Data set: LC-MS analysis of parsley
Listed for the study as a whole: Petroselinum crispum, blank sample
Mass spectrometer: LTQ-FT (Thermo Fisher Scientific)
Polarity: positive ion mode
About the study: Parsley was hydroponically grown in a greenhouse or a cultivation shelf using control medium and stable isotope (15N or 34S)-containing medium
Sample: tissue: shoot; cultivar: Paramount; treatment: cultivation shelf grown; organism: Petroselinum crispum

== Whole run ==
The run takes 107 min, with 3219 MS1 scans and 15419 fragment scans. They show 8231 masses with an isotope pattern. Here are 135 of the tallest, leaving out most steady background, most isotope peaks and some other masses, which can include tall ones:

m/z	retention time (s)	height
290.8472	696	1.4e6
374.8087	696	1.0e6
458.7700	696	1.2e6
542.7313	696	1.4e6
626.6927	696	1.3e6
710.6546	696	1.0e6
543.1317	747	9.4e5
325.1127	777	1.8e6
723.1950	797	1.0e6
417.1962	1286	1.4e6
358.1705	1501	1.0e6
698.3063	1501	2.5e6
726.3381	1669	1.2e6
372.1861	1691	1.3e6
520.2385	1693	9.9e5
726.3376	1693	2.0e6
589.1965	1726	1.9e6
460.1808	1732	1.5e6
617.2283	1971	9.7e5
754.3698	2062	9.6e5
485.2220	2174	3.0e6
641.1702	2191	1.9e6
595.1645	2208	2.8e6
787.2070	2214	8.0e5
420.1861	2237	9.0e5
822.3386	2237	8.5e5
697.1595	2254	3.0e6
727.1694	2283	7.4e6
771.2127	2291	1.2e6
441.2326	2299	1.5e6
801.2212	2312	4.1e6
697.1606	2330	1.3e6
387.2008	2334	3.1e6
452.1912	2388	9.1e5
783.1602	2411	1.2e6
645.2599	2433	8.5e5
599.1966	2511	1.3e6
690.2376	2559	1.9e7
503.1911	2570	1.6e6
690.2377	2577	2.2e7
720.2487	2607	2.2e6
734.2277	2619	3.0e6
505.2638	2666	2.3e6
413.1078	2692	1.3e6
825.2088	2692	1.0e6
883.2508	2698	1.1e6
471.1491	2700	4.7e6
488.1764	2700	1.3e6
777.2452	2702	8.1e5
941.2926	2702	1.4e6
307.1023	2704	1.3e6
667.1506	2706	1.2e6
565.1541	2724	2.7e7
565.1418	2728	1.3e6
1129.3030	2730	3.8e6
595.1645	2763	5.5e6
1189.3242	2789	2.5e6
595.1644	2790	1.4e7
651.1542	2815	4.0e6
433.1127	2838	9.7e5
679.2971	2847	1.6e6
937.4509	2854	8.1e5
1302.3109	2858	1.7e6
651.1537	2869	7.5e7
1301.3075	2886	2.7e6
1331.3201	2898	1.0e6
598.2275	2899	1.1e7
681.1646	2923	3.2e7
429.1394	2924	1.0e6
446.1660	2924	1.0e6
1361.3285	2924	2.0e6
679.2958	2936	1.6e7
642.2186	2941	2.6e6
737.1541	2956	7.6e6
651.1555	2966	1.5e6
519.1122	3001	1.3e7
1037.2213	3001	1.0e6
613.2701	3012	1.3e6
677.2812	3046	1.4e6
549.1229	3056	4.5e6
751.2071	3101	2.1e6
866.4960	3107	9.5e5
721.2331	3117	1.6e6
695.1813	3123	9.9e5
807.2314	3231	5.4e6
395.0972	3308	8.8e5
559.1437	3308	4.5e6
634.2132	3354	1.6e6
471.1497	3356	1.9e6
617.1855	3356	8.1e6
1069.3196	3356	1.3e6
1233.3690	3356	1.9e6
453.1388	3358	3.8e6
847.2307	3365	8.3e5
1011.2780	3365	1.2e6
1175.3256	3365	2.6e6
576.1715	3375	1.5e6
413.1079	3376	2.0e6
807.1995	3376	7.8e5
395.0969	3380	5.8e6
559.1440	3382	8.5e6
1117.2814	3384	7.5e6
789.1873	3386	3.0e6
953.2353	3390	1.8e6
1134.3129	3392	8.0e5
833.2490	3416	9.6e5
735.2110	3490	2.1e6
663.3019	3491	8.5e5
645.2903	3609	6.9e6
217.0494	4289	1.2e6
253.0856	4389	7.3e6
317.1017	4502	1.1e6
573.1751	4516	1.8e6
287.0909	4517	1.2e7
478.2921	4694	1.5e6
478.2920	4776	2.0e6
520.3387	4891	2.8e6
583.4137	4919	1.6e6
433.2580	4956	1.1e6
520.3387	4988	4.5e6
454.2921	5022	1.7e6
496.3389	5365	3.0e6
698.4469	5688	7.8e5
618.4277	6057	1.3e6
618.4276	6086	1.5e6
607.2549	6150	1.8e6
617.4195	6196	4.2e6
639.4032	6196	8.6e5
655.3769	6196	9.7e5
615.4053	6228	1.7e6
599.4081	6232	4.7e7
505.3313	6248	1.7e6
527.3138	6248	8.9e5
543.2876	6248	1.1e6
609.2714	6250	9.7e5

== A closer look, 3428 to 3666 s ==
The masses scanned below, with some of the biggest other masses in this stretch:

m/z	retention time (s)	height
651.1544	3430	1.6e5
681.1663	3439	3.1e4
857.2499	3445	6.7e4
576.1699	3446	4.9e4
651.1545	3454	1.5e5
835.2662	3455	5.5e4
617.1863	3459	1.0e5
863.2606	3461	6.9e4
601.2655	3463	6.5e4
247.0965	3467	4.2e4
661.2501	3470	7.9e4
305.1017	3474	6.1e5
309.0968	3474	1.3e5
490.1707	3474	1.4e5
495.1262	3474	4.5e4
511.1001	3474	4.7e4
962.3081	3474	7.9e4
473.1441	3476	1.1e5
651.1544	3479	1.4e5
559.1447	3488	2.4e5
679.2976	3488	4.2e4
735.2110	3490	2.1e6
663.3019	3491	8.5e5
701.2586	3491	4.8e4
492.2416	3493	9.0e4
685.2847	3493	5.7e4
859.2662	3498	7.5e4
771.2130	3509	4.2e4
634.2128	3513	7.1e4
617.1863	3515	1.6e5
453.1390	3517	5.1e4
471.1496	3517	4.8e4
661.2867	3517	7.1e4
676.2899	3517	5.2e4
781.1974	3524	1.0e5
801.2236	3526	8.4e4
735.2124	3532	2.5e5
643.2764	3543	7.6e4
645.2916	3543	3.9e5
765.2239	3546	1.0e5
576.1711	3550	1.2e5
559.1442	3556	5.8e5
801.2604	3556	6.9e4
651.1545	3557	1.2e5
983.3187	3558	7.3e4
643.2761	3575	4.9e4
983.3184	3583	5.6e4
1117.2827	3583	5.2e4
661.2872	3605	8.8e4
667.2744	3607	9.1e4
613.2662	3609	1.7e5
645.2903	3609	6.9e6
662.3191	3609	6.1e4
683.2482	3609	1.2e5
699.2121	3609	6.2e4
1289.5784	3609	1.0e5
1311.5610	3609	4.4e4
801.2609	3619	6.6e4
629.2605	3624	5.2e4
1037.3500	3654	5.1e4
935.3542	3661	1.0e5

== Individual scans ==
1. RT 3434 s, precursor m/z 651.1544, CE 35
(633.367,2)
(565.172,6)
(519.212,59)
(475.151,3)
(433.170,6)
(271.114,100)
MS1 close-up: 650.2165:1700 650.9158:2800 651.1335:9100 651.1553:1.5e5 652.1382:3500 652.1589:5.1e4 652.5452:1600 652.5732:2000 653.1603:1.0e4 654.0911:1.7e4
The ion is C29H31O17+. A better scan would help confirm this.

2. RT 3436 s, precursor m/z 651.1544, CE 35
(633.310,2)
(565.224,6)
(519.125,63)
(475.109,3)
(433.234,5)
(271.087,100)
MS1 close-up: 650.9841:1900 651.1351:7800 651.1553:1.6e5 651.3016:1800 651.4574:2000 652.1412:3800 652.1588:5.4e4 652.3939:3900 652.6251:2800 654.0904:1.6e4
The ion is C29H31O17+. A better scan would help confirm this. Some main peaks are unassigned, so the spectrum may be mixed.

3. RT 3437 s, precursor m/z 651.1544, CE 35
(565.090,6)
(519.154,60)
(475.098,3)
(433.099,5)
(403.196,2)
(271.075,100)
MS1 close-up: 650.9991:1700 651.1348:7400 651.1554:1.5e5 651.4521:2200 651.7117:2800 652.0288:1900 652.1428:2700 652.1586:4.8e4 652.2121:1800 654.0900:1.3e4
The ion is C29H31O17+. A better scan would help confirm this. (p = 0.98).
Peaks: 271.075: C19H11O2+ | 433.099: C17H21O13+

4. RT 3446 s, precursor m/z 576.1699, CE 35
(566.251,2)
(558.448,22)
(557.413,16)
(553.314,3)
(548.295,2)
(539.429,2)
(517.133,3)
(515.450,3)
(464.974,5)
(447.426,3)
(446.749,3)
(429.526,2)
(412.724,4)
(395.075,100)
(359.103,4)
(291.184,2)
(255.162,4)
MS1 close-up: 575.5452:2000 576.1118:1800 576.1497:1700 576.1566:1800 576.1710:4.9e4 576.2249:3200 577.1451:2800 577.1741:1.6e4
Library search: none. Formula candidates: C27H30NO13+, score 0.09.

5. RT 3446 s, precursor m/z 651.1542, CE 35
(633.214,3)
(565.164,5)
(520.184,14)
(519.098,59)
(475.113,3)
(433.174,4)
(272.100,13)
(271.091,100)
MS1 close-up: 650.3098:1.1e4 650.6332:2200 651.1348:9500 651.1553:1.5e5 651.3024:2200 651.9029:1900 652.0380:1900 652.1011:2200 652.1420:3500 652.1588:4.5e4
The ion is C29H31O17+. A better scan would help confirm this. Some main peaks are unassigned, so the spectrum may be mixed.

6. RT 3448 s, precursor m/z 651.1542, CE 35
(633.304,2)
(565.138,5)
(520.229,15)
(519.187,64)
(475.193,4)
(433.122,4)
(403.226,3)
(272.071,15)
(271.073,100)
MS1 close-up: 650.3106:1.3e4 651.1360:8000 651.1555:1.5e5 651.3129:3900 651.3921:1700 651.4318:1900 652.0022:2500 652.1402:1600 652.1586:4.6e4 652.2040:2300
The ion is C29H31O17+. A better scan would help confirm this.

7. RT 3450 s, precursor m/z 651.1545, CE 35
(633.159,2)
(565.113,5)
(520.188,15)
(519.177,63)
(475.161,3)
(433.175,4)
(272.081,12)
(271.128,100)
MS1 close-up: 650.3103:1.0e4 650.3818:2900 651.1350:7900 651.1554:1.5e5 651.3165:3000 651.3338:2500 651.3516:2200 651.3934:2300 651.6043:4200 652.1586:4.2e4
The ion is C29H31O17+. A better scan would help confirm this. Some main peaks are unassigned, so the spectrum may be mixed.

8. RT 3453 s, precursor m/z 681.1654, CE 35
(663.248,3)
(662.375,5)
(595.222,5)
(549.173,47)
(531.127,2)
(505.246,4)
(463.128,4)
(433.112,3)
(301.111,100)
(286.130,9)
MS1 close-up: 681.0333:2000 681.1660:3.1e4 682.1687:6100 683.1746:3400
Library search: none. Formula candidates: C22H39N2O18P2+, score 0.17.

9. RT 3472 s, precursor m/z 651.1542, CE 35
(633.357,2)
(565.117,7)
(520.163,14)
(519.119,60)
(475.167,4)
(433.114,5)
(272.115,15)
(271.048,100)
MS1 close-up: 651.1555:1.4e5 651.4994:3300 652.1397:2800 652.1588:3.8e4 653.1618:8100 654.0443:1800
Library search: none. Formula candidates: C23H32N4O16P+, score 0.08.

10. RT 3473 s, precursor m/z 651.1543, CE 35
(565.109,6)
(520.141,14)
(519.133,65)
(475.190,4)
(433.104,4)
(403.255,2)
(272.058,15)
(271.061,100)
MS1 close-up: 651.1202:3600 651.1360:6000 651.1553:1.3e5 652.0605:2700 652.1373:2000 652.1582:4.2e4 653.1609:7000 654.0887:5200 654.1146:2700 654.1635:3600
Best ion formula, uncertain: C29H31O17+. The call may need more than this one scan. (p = 0.84).
Peaks: 271.061: C15H11O5+ | 519.133: C21H27O15+

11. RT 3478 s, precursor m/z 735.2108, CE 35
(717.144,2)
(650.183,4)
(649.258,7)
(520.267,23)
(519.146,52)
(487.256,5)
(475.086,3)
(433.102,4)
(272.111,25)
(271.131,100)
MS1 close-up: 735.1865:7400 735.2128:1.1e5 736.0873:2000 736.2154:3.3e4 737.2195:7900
Best ion formula, uncertain: C32H40NaO18+. (p = 0.55).
Peaks: 271.131: C15H20NaO3+ | 519.146: C23H28NaO12+

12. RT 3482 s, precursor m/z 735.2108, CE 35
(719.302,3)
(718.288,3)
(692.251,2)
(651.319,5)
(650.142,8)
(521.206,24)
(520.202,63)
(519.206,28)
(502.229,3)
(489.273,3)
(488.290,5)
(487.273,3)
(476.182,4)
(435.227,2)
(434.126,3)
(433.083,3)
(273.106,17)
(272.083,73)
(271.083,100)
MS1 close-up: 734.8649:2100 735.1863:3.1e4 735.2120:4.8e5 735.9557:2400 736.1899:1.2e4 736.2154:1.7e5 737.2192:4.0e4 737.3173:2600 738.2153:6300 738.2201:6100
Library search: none. Formula candidates: C30H43N2O15S2+, score 0.10.

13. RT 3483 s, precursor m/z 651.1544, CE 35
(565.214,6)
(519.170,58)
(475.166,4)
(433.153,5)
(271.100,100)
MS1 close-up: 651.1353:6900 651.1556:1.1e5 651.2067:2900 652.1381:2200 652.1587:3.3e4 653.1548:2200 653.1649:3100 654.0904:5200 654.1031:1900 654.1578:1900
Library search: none. Formula candidates: C23H32N4O16P+, score 0.19.

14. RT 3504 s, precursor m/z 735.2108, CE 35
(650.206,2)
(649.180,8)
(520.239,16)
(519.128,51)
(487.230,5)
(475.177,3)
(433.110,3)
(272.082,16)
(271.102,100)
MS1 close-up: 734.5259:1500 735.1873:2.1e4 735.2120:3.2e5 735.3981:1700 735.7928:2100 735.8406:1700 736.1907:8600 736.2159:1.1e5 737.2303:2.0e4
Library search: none. Formula candidates: C30H43N2O15S2+, score 0.11.

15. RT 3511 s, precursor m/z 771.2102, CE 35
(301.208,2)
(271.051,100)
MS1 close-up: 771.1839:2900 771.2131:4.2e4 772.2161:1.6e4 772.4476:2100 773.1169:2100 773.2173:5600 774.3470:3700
Best ion formula, uncertain: C37H39O18+. A better scan would help confirm this. Some main peaks are unassigned, so the spectrum may be mixed.

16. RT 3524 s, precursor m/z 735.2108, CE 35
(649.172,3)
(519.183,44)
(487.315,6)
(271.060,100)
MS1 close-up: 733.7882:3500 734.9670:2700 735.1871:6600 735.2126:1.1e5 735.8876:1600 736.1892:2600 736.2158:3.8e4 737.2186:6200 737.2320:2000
Best ion formula, uncertain: C32H40NaO18+. (p = 0.65).
Peaks: 271.060: C15H11O5+ | 519.183: C24H32NaO11+

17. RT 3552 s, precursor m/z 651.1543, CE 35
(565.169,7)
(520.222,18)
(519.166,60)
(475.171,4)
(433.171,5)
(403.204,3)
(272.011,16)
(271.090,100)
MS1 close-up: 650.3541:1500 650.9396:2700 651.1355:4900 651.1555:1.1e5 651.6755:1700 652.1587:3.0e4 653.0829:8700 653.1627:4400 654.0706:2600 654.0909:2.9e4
The ion is C29H31O17+. A better scan would help confirm this. Some main peaks are unassigned, so the spectrum may be mixed.

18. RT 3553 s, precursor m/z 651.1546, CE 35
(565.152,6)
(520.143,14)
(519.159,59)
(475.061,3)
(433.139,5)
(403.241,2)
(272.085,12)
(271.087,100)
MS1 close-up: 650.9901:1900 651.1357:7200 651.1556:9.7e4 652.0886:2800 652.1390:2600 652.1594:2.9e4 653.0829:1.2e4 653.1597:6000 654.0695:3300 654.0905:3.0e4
The ion is C29H31O17+. A better scan would help confirm this. Some main peaks are unassigned, so the spectrum may be mixed.

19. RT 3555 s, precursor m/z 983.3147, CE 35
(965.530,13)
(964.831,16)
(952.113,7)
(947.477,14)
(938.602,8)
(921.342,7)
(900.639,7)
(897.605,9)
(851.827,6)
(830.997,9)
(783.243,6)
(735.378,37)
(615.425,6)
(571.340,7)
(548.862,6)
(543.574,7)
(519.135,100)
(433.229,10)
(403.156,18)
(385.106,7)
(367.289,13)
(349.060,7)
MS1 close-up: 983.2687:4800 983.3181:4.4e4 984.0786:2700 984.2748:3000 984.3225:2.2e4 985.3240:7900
Best ion formula, uncertain: C46H56NaO22+. (p = 0.59).
Peaks: 433.229: C17H37O12+

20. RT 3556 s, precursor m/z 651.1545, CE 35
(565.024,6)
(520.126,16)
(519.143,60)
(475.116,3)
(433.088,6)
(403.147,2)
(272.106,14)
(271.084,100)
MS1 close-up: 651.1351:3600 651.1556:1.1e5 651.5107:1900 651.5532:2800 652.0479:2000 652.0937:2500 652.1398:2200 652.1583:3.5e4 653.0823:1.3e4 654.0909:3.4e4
The ion is C29H31O17+. A better scan would help confirm this. Some main peaks are unassigned, so the spectrum may be mixed.

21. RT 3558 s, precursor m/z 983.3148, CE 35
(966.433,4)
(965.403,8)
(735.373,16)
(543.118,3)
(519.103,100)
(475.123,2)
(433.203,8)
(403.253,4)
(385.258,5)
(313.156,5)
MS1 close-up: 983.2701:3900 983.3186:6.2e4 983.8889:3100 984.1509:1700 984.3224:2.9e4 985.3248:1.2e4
Best ion formula, uncertain: C46H56NaO22+. (p = 0.58).
Peaks: 313.156: C21H22NaO+ | 385.258: C21H37O6+

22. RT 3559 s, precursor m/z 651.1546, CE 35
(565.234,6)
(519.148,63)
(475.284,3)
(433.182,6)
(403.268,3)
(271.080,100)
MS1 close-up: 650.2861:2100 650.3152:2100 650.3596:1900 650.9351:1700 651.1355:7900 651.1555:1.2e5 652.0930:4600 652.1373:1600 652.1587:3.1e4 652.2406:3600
The ion is C29H31O17+. A better scan would help confirm this.

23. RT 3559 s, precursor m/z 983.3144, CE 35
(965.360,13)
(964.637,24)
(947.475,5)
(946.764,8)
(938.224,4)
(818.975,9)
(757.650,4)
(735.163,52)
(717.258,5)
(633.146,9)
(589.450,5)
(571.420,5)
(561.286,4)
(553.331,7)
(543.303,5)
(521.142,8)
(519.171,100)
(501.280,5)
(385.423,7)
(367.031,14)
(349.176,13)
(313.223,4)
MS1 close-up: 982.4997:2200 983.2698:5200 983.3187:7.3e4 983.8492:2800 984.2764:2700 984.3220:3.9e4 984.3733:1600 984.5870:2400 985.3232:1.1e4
Best ion formula, uncertain: C46H56NaO22+. (p = 0.54).
Peaks: 501.280: C36H37O2+ | 561.286: C34H41O7+ | 735.163: C29H35O22+

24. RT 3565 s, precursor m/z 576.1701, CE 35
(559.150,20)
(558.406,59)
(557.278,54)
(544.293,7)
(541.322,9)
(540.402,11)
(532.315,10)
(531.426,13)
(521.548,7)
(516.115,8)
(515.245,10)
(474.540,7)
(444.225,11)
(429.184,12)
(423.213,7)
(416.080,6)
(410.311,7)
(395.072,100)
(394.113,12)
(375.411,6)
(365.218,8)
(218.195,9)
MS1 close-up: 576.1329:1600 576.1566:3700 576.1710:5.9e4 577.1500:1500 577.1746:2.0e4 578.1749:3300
Best ion formula, uncertain: C27H30NO13+. Some main peaks are unassigned, so the spectrum may be mixed.

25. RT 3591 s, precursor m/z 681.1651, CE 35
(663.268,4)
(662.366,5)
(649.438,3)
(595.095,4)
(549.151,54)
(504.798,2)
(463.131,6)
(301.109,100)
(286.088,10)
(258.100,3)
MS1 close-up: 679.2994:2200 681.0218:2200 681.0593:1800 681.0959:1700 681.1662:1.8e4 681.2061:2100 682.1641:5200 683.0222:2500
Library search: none. Formula candidates: C24H34N4O17P+, score 0.18.

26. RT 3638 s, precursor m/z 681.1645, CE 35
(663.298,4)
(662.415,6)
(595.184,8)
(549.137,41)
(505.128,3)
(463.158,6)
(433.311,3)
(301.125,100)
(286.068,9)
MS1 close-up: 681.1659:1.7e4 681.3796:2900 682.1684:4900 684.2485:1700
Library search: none. Formula candidates: C24H34N4O17P+, score 0.10.

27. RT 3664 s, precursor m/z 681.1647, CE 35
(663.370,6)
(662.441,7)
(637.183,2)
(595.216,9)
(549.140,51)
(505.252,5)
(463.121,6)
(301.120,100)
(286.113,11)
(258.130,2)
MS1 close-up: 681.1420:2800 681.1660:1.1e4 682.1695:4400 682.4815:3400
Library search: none. Formula candidates: C34H35O11P2+, score 0.20.

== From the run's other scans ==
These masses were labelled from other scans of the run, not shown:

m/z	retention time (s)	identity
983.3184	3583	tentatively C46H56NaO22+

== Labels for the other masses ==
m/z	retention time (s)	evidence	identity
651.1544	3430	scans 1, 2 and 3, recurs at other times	probably C29H31O17+ (perhaps background, or a peak's tail)
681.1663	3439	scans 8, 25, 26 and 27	unlabelled
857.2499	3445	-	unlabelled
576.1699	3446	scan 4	unlabelled
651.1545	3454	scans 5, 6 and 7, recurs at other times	probably C29H31O17+ (the spectrum may be mixed) (perhaps background, or a peak's tail)
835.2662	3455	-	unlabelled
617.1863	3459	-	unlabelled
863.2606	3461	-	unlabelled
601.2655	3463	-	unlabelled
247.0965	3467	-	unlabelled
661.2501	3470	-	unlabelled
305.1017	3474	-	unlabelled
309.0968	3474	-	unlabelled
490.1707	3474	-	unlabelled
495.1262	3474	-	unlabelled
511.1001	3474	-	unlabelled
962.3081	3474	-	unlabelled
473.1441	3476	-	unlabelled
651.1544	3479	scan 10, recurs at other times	tentatively C29H31O17+ (perhaps background, or a peak's tail)
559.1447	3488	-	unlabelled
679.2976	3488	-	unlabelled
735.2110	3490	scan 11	tentatively C32H40NaO18+
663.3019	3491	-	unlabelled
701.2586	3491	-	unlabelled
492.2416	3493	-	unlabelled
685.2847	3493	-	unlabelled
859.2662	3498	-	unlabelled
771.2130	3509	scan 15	tentatively C37H39O18+ (the spectrum may be mixed)
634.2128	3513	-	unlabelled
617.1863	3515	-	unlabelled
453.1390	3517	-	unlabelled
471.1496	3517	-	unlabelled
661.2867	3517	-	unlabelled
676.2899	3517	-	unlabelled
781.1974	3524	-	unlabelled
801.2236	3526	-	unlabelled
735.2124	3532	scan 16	tentatively C32H40NaO18+
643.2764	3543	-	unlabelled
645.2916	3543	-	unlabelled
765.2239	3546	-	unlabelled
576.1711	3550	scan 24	tentatively C27H30NO13+ (the spectrum may be mixed)
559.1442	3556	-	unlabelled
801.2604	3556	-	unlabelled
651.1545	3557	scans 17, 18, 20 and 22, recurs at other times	probably C29H31O17+ (the spectrum may be mixed) (perhaps background, or a peak's tail)
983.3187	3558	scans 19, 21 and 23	tentatively C46H56NaO22+
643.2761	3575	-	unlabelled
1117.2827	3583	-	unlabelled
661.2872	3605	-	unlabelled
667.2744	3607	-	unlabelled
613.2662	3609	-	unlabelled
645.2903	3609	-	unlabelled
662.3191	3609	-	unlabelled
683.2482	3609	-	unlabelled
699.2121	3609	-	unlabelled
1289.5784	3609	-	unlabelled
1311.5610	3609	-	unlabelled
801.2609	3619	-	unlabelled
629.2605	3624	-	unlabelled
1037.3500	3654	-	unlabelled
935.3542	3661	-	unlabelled